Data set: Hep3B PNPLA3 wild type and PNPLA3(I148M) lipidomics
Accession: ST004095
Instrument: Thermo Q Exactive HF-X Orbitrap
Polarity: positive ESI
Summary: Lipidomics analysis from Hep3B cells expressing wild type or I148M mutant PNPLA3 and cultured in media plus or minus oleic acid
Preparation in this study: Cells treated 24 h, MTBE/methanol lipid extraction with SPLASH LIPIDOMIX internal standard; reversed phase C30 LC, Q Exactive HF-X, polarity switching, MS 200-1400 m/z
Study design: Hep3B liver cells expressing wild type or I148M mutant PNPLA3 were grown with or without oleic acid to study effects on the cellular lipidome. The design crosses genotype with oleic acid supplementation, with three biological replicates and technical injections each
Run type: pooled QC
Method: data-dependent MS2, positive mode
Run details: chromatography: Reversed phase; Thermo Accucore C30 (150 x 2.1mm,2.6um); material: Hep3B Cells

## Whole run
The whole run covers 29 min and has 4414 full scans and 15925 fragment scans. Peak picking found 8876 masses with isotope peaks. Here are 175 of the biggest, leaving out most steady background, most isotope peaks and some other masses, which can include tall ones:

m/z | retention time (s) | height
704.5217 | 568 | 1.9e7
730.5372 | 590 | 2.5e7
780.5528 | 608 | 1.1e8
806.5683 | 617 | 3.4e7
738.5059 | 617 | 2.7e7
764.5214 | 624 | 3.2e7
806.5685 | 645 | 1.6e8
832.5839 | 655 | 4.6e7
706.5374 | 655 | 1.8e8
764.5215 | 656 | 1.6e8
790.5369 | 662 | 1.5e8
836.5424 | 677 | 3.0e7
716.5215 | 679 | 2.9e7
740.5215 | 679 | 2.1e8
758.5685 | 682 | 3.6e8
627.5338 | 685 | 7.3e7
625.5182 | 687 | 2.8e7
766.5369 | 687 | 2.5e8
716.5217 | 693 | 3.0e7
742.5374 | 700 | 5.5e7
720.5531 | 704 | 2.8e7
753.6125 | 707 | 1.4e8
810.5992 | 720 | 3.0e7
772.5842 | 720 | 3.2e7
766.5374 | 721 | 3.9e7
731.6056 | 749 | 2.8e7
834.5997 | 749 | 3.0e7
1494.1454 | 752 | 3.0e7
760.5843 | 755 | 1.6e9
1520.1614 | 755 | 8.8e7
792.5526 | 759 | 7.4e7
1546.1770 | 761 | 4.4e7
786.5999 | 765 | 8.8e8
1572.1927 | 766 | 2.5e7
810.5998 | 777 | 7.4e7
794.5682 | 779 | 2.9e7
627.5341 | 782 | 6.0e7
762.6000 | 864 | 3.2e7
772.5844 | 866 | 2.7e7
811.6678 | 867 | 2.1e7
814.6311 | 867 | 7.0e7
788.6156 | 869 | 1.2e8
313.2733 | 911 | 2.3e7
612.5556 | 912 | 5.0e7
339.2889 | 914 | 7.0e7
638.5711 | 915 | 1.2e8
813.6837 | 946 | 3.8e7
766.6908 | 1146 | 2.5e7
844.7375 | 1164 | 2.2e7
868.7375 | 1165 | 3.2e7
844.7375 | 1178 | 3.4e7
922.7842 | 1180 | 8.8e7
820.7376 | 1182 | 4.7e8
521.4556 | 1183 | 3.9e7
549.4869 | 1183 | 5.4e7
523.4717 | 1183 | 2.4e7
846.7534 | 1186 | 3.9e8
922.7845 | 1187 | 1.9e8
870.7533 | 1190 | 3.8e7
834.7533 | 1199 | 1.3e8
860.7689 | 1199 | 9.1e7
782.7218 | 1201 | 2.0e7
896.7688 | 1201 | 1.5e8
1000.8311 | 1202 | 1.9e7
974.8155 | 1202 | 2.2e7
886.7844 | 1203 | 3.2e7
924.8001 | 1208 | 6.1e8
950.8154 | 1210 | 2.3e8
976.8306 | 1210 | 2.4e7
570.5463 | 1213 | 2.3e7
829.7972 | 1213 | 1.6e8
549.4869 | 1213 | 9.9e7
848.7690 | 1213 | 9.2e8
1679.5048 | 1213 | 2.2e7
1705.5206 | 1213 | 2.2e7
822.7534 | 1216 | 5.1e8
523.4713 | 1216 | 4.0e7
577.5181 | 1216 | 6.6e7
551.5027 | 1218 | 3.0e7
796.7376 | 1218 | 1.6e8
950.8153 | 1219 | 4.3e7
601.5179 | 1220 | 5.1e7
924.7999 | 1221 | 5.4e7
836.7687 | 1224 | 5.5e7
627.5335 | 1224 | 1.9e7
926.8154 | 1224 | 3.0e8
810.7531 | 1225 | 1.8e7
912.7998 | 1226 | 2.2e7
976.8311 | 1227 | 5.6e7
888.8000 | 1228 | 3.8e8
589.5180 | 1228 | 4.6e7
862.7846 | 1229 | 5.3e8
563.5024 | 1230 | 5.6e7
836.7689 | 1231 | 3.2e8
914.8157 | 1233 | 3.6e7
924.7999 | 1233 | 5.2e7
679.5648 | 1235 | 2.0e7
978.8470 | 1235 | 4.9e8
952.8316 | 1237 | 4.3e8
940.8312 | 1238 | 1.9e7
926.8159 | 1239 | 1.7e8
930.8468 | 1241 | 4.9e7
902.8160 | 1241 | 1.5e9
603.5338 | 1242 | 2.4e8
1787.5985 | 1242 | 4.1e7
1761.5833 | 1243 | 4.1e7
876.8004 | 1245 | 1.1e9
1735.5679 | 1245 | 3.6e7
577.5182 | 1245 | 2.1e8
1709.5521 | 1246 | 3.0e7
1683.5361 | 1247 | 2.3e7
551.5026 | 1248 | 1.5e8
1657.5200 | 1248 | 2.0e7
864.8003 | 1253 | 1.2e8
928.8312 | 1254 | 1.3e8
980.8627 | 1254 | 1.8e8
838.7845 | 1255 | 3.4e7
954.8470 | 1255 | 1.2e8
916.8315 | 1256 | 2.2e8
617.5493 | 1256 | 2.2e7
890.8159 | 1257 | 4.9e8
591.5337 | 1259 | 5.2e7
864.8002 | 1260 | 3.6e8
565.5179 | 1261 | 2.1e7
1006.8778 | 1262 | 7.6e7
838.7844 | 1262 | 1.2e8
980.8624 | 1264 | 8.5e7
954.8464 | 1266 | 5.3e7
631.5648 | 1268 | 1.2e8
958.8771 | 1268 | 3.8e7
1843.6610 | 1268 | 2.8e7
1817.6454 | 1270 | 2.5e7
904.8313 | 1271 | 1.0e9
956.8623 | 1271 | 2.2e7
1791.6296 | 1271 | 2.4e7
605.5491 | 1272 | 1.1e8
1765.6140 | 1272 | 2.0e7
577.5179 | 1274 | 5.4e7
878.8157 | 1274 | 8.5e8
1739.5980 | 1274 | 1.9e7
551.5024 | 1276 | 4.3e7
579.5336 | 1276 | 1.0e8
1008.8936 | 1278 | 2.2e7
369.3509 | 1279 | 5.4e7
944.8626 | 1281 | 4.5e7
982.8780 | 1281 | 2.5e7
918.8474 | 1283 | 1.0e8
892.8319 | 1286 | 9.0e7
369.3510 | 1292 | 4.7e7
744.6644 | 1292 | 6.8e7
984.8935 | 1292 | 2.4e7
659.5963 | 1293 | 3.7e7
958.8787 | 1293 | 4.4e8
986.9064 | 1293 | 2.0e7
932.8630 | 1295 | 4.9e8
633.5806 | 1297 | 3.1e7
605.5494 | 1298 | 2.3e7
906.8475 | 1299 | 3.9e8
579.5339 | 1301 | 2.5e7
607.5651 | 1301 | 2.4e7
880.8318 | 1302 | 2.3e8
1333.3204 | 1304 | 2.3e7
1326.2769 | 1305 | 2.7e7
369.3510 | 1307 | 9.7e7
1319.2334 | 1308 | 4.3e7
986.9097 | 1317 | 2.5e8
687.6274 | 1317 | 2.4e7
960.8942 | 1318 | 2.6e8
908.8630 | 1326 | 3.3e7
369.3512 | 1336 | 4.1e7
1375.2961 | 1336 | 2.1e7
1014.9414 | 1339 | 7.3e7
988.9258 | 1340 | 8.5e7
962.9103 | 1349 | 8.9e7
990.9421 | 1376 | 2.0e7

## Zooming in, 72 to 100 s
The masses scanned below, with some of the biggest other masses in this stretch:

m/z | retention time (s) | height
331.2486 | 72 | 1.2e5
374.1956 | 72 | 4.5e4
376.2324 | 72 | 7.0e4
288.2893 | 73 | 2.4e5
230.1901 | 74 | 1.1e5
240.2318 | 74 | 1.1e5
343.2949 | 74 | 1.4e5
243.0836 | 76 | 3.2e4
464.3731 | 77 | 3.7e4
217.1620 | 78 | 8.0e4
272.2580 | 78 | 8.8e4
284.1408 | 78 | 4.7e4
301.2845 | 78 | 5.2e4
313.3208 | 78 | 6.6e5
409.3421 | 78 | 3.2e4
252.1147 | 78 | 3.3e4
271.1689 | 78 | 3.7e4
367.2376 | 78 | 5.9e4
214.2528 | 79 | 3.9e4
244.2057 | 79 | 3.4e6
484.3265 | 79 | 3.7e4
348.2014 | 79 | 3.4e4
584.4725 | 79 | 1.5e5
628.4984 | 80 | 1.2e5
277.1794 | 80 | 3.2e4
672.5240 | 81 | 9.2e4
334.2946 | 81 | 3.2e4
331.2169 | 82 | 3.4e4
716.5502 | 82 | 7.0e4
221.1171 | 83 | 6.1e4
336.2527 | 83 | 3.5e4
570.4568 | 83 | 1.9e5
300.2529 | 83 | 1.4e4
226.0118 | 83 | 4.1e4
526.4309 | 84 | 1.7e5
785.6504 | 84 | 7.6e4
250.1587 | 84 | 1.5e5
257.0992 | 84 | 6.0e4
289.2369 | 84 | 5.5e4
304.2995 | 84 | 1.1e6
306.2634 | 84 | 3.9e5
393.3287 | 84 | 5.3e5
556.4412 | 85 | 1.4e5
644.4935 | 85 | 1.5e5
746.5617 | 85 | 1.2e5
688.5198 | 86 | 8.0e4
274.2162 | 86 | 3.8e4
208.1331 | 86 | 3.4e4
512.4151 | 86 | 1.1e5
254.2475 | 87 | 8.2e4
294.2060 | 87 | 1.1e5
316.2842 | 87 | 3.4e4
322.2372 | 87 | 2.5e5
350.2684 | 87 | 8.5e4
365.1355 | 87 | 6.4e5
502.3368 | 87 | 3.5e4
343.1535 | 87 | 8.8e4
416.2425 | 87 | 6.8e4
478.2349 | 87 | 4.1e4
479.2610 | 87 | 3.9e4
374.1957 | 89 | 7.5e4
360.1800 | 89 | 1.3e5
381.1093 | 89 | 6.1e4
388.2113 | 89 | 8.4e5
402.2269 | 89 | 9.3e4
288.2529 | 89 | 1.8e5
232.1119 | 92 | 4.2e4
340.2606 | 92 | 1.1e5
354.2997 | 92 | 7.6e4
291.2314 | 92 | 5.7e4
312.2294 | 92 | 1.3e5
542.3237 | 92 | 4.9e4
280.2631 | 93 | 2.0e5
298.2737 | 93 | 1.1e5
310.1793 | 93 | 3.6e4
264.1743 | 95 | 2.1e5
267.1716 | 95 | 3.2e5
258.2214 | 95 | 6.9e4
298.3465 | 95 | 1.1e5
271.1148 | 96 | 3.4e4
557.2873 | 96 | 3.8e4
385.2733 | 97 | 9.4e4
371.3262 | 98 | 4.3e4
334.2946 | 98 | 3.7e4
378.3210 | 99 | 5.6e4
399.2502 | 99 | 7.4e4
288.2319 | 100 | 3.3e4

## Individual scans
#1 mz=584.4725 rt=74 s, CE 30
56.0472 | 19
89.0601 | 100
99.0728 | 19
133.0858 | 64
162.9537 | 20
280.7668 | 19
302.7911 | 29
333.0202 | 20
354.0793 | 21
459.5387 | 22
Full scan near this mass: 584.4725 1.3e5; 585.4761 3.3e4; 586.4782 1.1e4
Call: Tentative composition C30H66NO9+.

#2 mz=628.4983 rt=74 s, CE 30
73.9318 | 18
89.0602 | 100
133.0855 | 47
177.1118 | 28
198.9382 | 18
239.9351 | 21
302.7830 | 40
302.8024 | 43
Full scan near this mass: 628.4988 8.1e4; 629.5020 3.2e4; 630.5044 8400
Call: Tentative composition C32H70NO10+. Estimated probability 0.69.
Ranked candidates for C32H66O10 [M+NH4]+:
CCCCCCCCCCCCCCOCCOCCOCCOCCOCCOCCOCCOCCOCCO, p=39%
CCCCCCCOCCOCCOCCOCCOCCOCCOCCOCCOCCOCCCCCCC, p=3%
other, p=58%
Peak assignments:
m/z 89.0602 C4H9O2+
m/z 133.0855 C6H13O3+
m/z 177.1118 C8H17O4+

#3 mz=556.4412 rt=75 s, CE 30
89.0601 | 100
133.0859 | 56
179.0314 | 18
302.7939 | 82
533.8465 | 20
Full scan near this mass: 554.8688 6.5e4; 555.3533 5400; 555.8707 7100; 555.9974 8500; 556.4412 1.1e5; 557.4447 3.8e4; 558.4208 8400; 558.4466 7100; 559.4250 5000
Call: Tentative composition C28H62NO9+. Estimated probability 0.89.
Ranked candidates for C28H58O9 [M+NH4]+:
Octaethylene glycol monododecyl ether, CCCCCCCCCCCCOCCOCCOCCOCCOCCOCCOCCOCCO, p=30%
CCCCCCOCCOCCOCCOCCOCCOCCOCCOCCOCCCCCC, p=7%
CCCCCCCOCCOCCOCCOCCOCCOCCOCCOCCOCCCCC, p=7%
other, p=56%
Peak assignments:
m/z 89.0601 C4H9O2+
m/z 133.0859 C6H13O3+

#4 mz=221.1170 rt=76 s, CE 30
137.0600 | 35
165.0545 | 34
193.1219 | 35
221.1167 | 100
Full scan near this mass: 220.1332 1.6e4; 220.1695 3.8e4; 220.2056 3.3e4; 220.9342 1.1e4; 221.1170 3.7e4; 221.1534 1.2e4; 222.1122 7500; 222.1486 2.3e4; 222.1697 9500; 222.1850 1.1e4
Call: Likely formula C13H16O3 ([M+H]+, ion C13H17O3+). Estimated probability 0.94.
Ranked candidates for C13H16O3 [M+H]+:
8-methoxy-2,2-dimethyl-3,4-dihydrochromene-6-carbaldehyde, COc1cc(C=O)cc2c1OC(C)(C)CC2, p=20%
7-methoxy-2,2-dimethyl-3,4-dihydrochromene-6-carbaldehyde, COc1cc2c(cc1C=O)CCC(C)(C)O2, p=4%
2-hydroxy-4-methoxy-5-(2-methylbut-3-en-2-yl)benzaldehyde, C=CC(C)(C)c1cc(C=O)c(O)cc1OC, p=3%
other, p=73%
Peak assignments:
m/z 137.0600 C8H9O2+ (C5H8O lost)
m/z 165.0545 C9H9O3+ (C4H8 lost)
m/z 193.1219 C12H17O2+ (CO lost)
m/z 221.1167 C13H17O3+ (precursor)

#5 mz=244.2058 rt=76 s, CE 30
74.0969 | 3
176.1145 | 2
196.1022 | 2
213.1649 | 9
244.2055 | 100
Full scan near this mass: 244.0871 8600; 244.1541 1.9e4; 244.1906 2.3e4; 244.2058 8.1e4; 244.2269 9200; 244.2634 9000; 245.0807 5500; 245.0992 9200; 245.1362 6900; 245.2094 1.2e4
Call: Composition C17H26N+; not identified further. Estimated probability 0.95.
Peak assignments:
m/z 74.0969 C4H12N+
m/z 213.1649 C16H21+ (CH5N lost)
m/z 244.2055 C17H26N+ (precursor)

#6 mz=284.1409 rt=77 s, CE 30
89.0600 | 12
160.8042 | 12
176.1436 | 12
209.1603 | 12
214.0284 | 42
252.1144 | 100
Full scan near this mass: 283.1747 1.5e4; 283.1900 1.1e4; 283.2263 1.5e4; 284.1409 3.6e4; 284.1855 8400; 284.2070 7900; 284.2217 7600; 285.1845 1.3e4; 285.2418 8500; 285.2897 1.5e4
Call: Tentatively Metolachlor, CCc1cccc(C)c1N(C(=O)CCl)C(C)COC (C15H22ClNO2, [M+H]+). The spectrum may be mixed.

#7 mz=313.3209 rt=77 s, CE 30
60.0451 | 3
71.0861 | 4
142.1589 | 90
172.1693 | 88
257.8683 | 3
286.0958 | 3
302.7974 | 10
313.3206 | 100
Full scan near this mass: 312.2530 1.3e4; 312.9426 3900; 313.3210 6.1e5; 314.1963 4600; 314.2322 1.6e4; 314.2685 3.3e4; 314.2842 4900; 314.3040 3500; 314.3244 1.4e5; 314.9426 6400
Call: Likely formula C19H40N2O ([M+H]+, ion C19H41N2O+). Estimated probability 0.97. Class: Carboxylic acids and derivatives.
Ranked candidates for C19H40N2O [M+H]+:
CCCCCCCCNCCC(=O)NCCCCCCCC (in silico), p=16%
other, p=84%
Peak assignments:
m/z 71.0861 C5H11+
m/z 142.1589 C9H20N+
m/z 172.1693 C10H22NO+
m/z 313.3206 C19H41N2O+ (precursor)

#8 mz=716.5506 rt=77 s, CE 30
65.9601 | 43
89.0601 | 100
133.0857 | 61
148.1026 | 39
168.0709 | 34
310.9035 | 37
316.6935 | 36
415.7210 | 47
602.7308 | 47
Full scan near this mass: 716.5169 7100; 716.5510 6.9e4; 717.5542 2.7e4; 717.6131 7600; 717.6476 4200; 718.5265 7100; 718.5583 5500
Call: Tentative composition C36H78NO12+. Much of the strong signal is not assigned to this ion.

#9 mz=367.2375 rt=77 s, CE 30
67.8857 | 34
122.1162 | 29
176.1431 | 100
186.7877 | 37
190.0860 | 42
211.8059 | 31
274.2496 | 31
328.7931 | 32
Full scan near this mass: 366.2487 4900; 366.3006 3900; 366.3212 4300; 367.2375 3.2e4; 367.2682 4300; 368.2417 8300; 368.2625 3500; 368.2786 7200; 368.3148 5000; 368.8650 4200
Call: Tentatively 2-Benzyl-2-dimethylamino-1-(4-morpholinophenyl)-1-butanone, CCC(Cc1ccccc1)(C(=O)c1ccc(N2CCOCC2)cc1)N(C)C or a related isomer (C23H30N2O2, [M+H]+). Much of the strong signal is not assigned to this ion.

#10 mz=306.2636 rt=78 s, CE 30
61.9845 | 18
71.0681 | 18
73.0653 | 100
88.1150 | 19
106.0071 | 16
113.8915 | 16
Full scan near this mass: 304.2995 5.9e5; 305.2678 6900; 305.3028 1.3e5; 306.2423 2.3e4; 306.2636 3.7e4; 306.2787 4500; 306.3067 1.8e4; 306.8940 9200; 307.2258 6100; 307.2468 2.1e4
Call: Tentative composition C16H36NO4+. Estimated probability 0.59. The spectrum may be mixed.
Peak assignments:
m/z 73.0653 C4H9O+

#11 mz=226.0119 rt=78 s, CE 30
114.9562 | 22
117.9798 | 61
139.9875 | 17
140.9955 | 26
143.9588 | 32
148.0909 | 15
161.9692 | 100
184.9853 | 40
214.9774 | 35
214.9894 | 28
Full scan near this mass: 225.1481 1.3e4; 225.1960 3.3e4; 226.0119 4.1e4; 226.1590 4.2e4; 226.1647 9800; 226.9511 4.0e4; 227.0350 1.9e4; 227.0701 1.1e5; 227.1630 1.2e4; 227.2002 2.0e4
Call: Likely inorganic or metal-containing ion. Estimated probability 0.80. The spectrum may be mixed.

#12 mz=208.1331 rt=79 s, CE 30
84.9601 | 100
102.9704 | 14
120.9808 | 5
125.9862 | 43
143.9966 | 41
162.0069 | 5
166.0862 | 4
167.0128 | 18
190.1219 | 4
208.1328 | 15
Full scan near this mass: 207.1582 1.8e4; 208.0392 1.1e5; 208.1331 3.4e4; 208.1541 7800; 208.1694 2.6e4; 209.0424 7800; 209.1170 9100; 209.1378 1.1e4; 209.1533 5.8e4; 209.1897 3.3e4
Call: Tentative composition C12H18NO2+. The call may need more than this one scan. Much of the strong signal is not assigned to this ion. The spectrum may be mixed.

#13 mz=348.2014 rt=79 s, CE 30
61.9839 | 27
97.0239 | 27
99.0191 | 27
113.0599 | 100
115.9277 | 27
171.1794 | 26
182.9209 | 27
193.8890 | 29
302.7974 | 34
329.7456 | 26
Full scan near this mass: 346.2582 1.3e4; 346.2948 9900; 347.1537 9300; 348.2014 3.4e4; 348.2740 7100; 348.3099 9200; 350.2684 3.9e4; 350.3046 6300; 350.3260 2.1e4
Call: Tentatively Tetraethylene glycol dimethacrylate, C=C(C)C(=O)OCCOCCOCCOCCOC(=O)C(=C)C (C16H26O7, [M+NH4]+). Much of the strong signal is not assigned to this ion.

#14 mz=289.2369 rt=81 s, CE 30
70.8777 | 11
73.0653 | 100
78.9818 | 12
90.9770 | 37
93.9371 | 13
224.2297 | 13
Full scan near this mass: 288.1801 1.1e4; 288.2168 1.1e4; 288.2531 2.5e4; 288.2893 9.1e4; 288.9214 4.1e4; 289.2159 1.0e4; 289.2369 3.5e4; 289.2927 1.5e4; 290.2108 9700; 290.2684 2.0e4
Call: Tentative composition C16H33O4+. Estimated probability 0.86. The spectrum may be mixed.
Peak assignments:
m/z 73.0653 C4H9O+

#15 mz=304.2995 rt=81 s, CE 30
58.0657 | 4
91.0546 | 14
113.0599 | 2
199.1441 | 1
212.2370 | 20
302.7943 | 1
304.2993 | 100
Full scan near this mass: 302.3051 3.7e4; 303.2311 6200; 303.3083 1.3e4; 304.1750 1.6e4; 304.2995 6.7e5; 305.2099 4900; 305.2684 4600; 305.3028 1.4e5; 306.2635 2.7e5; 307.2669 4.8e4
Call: [M]+ of C21H38N: Benzododecinium, CCCCCCCCCCCC[N+](C)(C)Cc1ccccc1, or an isomer much like it. Estimated probability 0.94. Class: Benzene and substituted derivatives.
Peak assignments:
m/z 58.0657 C3H8N+
m/z 91.0546 C7H7+
m/z 212.2370 C14H30N+ (C7H8 lost)
m/z 304.2993 C21H38N+ (precursor)

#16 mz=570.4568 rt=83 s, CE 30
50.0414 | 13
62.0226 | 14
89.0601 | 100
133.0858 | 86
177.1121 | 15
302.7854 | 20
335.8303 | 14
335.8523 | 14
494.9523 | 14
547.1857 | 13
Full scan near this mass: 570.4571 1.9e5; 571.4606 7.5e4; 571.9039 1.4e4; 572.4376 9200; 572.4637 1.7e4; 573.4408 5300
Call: Tentative composition C29H64NO9+. The call may need more than this one scan. Estimated probability 0.76.
Peak assignments:
m/z 89.0601 C4H9O2+
m/z 133.0858 C6H13O3+
m/z 177.1121 C8H17O4+

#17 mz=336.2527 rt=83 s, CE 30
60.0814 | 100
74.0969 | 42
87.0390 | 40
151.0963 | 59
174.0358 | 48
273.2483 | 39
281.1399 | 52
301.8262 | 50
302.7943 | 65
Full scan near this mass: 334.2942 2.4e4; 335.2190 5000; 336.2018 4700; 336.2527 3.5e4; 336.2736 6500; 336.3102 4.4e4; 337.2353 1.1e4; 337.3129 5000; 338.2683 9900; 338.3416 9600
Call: Tentative composition C20H34NO3+. Much of the strong signal is not assigned to this ion. The spectrum may be mixed.

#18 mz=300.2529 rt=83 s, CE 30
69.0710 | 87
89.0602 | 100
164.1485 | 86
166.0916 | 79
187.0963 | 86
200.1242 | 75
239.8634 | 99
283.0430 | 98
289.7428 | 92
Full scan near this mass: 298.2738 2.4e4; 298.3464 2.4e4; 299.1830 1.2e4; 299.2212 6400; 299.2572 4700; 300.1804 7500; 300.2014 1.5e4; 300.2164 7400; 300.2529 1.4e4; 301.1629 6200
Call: Tentative composition C17H34NO3+. Much of the strong signal is not assigned to this ion. The spectrum may be mixed.

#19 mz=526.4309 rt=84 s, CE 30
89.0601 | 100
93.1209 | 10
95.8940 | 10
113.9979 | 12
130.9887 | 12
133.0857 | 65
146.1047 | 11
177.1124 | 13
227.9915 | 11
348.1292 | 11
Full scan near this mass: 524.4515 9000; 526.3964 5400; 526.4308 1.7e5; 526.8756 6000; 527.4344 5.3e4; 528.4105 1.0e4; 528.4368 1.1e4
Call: Likely formula C27H56O8 ([M+NH4]+, ion C27H60NO8+). Estimated probability 0.91. Class: Organooxygen compounds.
Ranked candidates for C27H56O8 [M+NH4]+:
CCCCCCCCCCCCCOCCOCCOCCOCCOCCOCCOCCO, p=19%
CCCCCCCCCCCC(C)OCCOCCOCCOCCOCCOCCOCCO (in silico), p=10%
other, p=71%

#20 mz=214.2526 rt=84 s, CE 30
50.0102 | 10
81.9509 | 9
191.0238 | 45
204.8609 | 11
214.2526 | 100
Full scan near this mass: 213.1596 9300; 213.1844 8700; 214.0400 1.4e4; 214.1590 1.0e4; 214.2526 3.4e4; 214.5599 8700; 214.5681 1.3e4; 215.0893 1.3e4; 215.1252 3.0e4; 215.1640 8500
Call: Tentative composition C14H32N+. The spectrum may be mixed.

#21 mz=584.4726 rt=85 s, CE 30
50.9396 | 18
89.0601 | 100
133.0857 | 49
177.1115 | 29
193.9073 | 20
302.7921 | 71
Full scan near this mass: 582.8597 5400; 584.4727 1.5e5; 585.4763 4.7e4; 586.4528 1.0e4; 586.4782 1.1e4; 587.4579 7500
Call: Tentative composition C30H66NO9+. The call may need more than this one scan. Estimated probability 0.64.
Ranked candidates for C30H62O9 [M+NH4]+:
CCCCCCCCCCCCCCOCCOCCOCCOCCOCCOCCOCCOCCO, p=26%
other, p=74%
Peak assignments:
m/z 89.0601 C4H9O2+
m/z 133.0857 C6H13O3+
m/z 177.1115 C8H17O4+

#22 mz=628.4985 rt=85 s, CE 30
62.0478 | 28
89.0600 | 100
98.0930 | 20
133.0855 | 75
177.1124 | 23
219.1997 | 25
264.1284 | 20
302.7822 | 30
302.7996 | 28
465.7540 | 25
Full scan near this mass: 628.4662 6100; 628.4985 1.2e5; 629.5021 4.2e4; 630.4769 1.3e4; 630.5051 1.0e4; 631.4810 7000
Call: Tentative composition C32H70NO10+. Estimated probability 0.69.
Ranked candidates for C32H66O10 [M+NH4]+:
CCCCCCCCCCCCCCOCCOCCOCCOCCOCCOCCOCCOCCOCCO, p=39%
other, p=61%
Peak assignments:
m/z 89.0600 C4H9O2+
m/z 133.0855 C6H13O3+
m/z 177.1124 C8H17O4+

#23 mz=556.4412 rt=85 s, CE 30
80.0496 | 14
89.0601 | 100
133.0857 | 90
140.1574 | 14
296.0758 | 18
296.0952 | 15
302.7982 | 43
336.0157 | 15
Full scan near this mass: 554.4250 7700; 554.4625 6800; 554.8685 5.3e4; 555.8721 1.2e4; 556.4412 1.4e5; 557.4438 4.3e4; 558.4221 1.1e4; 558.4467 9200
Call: Likely formula C28H58O9 ([M+NH4]+, ion C28H62NO9+). Estimated probability 0.83. Class: Organooxygen compounds.
Ranked candidates for C28H58O9 [M+NH4]+:
Octaethylene glycol monododecyl ether, CCCCCCCCCCCCOCCOCCOCCOCCOCCOCCOCCOCCO, p=46%
CCCCCCOCCOCCOCCOCCOCCOCCOCCOCCOCCCCCC, p=5%
CCCCCCCOCCOCCOCCOCCOCCOCCOCCOCCOCCCCC, p=4%
other, p=45%
Peak assignments:
m/z 89.0601 C4H9O2+
m/z 133.0857 C6H13O3+

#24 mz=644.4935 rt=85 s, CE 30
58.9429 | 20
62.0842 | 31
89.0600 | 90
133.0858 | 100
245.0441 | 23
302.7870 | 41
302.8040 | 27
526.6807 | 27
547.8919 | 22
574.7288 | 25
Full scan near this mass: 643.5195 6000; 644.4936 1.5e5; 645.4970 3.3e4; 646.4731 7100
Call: Likely formula C32H66O11 ([M+NH4]+, ion C32H70NO11+). Much of the strong signal is not assigned to this ion.

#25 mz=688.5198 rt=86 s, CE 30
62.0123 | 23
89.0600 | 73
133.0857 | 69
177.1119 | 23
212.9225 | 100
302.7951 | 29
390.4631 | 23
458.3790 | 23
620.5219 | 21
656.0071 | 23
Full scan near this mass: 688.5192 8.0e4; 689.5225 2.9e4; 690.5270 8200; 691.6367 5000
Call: Tentative composition C34H74NO12+. Much of the strong signal is not assigned to this ion.

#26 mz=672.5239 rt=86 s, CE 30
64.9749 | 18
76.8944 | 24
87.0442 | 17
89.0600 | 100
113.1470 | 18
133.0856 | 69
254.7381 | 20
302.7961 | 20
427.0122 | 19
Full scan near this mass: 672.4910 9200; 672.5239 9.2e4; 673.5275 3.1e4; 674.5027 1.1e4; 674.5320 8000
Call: No annotation.

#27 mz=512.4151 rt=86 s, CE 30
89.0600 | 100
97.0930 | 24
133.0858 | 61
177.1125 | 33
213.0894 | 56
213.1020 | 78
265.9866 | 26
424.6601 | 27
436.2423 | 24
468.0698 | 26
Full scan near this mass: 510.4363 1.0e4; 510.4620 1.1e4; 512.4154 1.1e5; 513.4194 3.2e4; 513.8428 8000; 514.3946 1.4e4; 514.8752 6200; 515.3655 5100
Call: Unassigned.

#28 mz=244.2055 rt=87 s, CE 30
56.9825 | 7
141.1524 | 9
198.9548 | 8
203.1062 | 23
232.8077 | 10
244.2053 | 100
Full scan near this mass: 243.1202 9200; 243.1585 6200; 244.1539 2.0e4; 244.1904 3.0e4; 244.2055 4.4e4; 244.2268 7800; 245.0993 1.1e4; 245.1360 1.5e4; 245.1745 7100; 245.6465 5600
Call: Composition C17H26N+; not identified further. A better scan would help confirm this. The spectrum may be mixed.

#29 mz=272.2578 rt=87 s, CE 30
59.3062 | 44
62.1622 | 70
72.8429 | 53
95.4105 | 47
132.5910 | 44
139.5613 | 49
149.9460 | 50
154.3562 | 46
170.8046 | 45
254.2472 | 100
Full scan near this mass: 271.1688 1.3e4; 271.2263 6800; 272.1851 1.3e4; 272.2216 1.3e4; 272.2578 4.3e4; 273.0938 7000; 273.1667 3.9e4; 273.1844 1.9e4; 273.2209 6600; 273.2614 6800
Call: Composition C16H34NO2+; not identified further. Much of the strong signal is not assigned to this ion.

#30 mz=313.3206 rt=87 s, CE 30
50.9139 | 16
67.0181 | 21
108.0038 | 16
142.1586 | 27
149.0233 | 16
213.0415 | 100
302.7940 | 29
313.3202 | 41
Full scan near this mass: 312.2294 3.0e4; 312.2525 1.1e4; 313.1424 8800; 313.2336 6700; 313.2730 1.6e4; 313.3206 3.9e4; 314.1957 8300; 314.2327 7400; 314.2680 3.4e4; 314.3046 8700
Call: Composition C19H41N2O+; not identified further. A better scan would help confirm this. Much of the strong signal is not assigned to this ion.

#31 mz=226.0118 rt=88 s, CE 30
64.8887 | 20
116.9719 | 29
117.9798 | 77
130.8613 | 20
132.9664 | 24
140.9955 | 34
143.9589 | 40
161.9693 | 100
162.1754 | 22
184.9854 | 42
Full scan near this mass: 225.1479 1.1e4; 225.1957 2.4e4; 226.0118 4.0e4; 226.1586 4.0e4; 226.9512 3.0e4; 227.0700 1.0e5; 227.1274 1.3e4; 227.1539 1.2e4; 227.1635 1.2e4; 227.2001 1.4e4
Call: Likely inorganic or metal-containing ion. Estimated probability 0.80. The spectrum may be mixed.

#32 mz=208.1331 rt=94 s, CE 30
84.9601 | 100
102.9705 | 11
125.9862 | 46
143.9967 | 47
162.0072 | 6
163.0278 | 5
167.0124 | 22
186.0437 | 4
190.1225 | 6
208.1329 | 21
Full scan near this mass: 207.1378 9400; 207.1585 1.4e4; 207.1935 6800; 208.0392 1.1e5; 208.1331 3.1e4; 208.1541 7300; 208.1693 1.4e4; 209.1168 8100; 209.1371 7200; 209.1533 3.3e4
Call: Tentative composition C12H18NO2+. The call may need more than this one scan. Much of the strong signal is not assigned to this ion. The spectrum may be mixed.

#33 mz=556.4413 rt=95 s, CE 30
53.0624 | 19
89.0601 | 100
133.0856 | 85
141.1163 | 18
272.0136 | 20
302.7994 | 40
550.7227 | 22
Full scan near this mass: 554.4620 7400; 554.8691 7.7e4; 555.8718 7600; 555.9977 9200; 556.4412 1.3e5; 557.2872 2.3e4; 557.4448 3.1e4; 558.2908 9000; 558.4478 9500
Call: Likely formula C28H58O9 ([M+NH4]+, ion C28H62NO9+). Estimated probability 0.71. Class: Organooxygen compounds.
Ranked candidates for C28H58O9 [M+NH4]+:
Octaethylene glycol monododecyl ether, CCCCCCCCCCCCOCCOCCOCCOCCOCCOCCOCCOCCO, p=46%
CCCCCCOCCOCCOCCOCCOCCOCCOCCOCCOCCCCCC, p=7%
CCCCCCCOCCOCCOCCOCCOCCOCCOCCOCCOCCCCC, p=6%
other, p=41%
Peak assignments:
m/z 89.0601 C4H9O2+
m/z 133.0856 C6H13O3+

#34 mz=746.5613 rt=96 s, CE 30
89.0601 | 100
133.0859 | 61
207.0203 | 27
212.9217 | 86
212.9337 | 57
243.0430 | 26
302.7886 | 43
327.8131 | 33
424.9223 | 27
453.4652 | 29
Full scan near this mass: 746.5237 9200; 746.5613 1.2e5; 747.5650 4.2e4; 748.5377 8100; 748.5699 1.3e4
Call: No annotation.

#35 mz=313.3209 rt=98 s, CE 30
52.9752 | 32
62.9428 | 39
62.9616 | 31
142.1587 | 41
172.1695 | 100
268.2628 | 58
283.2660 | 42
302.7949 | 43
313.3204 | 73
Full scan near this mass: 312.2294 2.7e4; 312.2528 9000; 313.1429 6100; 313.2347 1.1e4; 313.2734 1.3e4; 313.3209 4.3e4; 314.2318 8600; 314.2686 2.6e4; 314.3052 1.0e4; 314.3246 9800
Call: Tentative composition C19H41N2O+.

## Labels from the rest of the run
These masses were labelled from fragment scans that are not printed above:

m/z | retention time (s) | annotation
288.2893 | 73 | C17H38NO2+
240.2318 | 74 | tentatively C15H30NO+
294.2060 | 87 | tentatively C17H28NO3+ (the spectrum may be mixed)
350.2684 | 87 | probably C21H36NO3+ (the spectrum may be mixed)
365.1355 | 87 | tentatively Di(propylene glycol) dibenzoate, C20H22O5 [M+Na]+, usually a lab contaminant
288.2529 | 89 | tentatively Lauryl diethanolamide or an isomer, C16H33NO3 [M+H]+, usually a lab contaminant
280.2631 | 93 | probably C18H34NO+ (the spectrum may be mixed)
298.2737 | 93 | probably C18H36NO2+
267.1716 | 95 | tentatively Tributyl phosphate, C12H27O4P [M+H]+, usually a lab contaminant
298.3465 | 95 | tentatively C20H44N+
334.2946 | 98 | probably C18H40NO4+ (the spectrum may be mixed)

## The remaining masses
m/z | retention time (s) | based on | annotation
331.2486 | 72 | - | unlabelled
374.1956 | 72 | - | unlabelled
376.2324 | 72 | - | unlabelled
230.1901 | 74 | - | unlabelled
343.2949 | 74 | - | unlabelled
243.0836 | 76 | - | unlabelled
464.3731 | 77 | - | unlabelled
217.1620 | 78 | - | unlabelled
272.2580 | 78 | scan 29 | probably C16H34NO2+ (the spectrum may be mixed)
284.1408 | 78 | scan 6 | tentatively Metolachlor, C15H22ClNO2 [M+H]+ (the spectrum may be mixed)
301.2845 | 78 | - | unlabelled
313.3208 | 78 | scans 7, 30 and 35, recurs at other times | probably C19H40N2O [M+H]+ (perhaps background, or a peak's tail)
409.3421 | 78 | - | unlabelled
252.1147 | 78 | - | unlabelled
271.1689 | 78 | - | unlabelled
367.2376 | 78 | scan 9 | tentatively 2-Benzyl-2-dimethylamino-1-(4-morpholinophenyl)-1-butanone or an isomer, C23H30N2O2 [M+H]+ (the spectrum may be mixed), usually a lab contaminant
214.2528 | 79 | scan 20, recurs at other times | tentatively C14H32N+ (the spectrum may be mixed) (perhaps background, or a peak's tail)
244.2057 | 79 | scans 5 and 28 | C17H26N+
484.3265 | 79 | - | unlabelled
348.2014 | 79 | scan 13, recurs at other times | tentatively Tetraethylene glycol dimethacrylate, C16H26O7 [M+NH4]+ (the spectrum may be mixed), usually a lab contaminant (perhaps background, or a peak's tail)
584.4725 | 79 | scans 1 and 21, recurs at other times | tentatively C30H66NO9+ (perhaps background, or a peak's tail)
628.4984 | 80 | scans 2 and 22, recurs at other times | tentatively C32H70NO10+ (perhaps background, or a peak's tail)
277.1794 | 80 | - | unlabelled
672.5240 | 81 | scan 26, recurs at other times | unlabelled (perhaps background, or a peak's tail)
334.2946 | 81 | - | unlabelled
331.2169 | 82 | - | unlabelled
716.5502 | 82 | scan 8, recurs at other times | tentatively C36H78NO12+ (the spectrum may be mixed) (perhaps background, or a peak's tail)
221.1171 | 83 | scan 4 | probably C13H16O3 [M+H]+
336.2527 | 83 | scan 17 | tentatively C20H34NO3+ (the spectrum may be mixed)
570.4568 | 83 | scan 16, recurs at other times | tentatively C29H64NO9+ (perhaps background, or a peak's tail)
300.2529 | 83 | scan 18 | tentatively C17H34NO3+ (the spectrum may be mixed)
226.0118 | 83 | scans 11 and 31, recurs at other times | probably an inorganic or metal-containing ion (perhaps background, or a peak's tail)
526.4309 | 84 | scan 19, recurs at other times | probably C27H56O8 [M+NH4]+ (perhaps background, or a peak's tail)
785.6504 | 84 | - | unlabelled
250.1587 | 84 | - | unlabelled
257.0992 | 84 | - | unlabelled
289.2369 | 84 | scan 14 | tentatively C16H33O4+ (the spectrum may be mixed)
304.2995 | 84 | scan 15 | Benzododecinium or an isomer, C21H38N [M]+, usually a lab contaminant
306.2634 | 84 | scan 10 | tentatively C16H36NO4+ (the spectrum may be mixed)
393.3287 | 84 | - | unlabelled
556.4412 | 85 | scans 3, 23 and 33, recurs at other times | probably C28H58O9 [M+NH4]+ (perhaps background, or a peak's tail)
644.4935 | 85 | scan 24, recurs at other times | probably C32H66O11 [M+NH4]+ (the spectrum may be mixed) (perhaps background, or a peak's tail)
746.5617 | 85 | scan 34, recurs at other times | unlabelled (perhaps background, or a peak's tail)
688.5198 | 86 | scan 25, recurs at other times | tentatively C34H74NO12+ (the spectrum may be mixed) (perhaps background, or a peak's tail)
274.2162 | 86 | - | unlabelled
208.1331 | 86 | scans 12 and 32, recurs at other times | tentatively C12H18NO2+ (the spectrum may be mixed) (perhaps background, or a peak's tail)
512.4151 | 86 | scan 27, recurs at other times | unlabelled (perhaps background, or a peak's tail)
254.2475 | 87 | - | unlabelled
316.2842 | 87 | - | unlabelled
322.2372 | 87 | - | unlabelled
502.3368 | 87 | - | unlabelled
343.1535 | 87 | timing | probably [M+H]+ of the molecule that gives 365.1355 (tentatively Di(propylene glycol) dibenzoate), usually a lab contaminant
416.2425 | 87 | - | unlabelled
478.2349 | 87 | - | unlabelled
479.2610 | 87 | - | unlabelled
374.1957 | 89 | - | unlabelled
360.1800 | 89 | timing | probably [M+NH4]+ of the molecule that gives 365.1355 (tentatively Di(propylene glycol) dibenzoate), usually a lab contaminant
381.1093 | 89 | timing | probably [M+K]+ of the molecule that gives 365.1355 (tentatively Di(propylene glycol) dibenzoate), usually a lab contaminant
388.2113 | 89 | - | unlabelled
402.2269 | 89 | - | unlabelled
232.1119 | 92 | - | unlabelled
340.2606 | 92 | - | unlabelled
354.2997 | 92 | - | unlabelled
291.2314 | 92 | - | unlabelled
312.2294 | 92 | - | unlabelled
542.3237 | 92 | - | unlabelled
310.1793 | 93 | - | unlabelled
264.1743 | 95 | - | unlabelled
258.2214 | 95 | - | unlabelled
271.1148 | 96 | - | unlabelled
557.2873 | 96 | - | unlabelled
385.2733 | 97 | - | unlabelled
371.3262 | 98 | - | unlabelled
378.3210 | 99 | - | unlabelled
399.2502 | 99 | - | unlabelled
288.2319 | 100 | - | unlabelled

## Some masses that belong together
- At 87 s, 4 masses probably come from one molecule, tentatively Di(propylene glycol) dibenzoate (C20H22O5), usually a lab contaminant: 365.1355 [M+Na]+, 343.1535 [M+H]+, 360.1800 [M+NH4]+ and 381.1093 [M+K]+.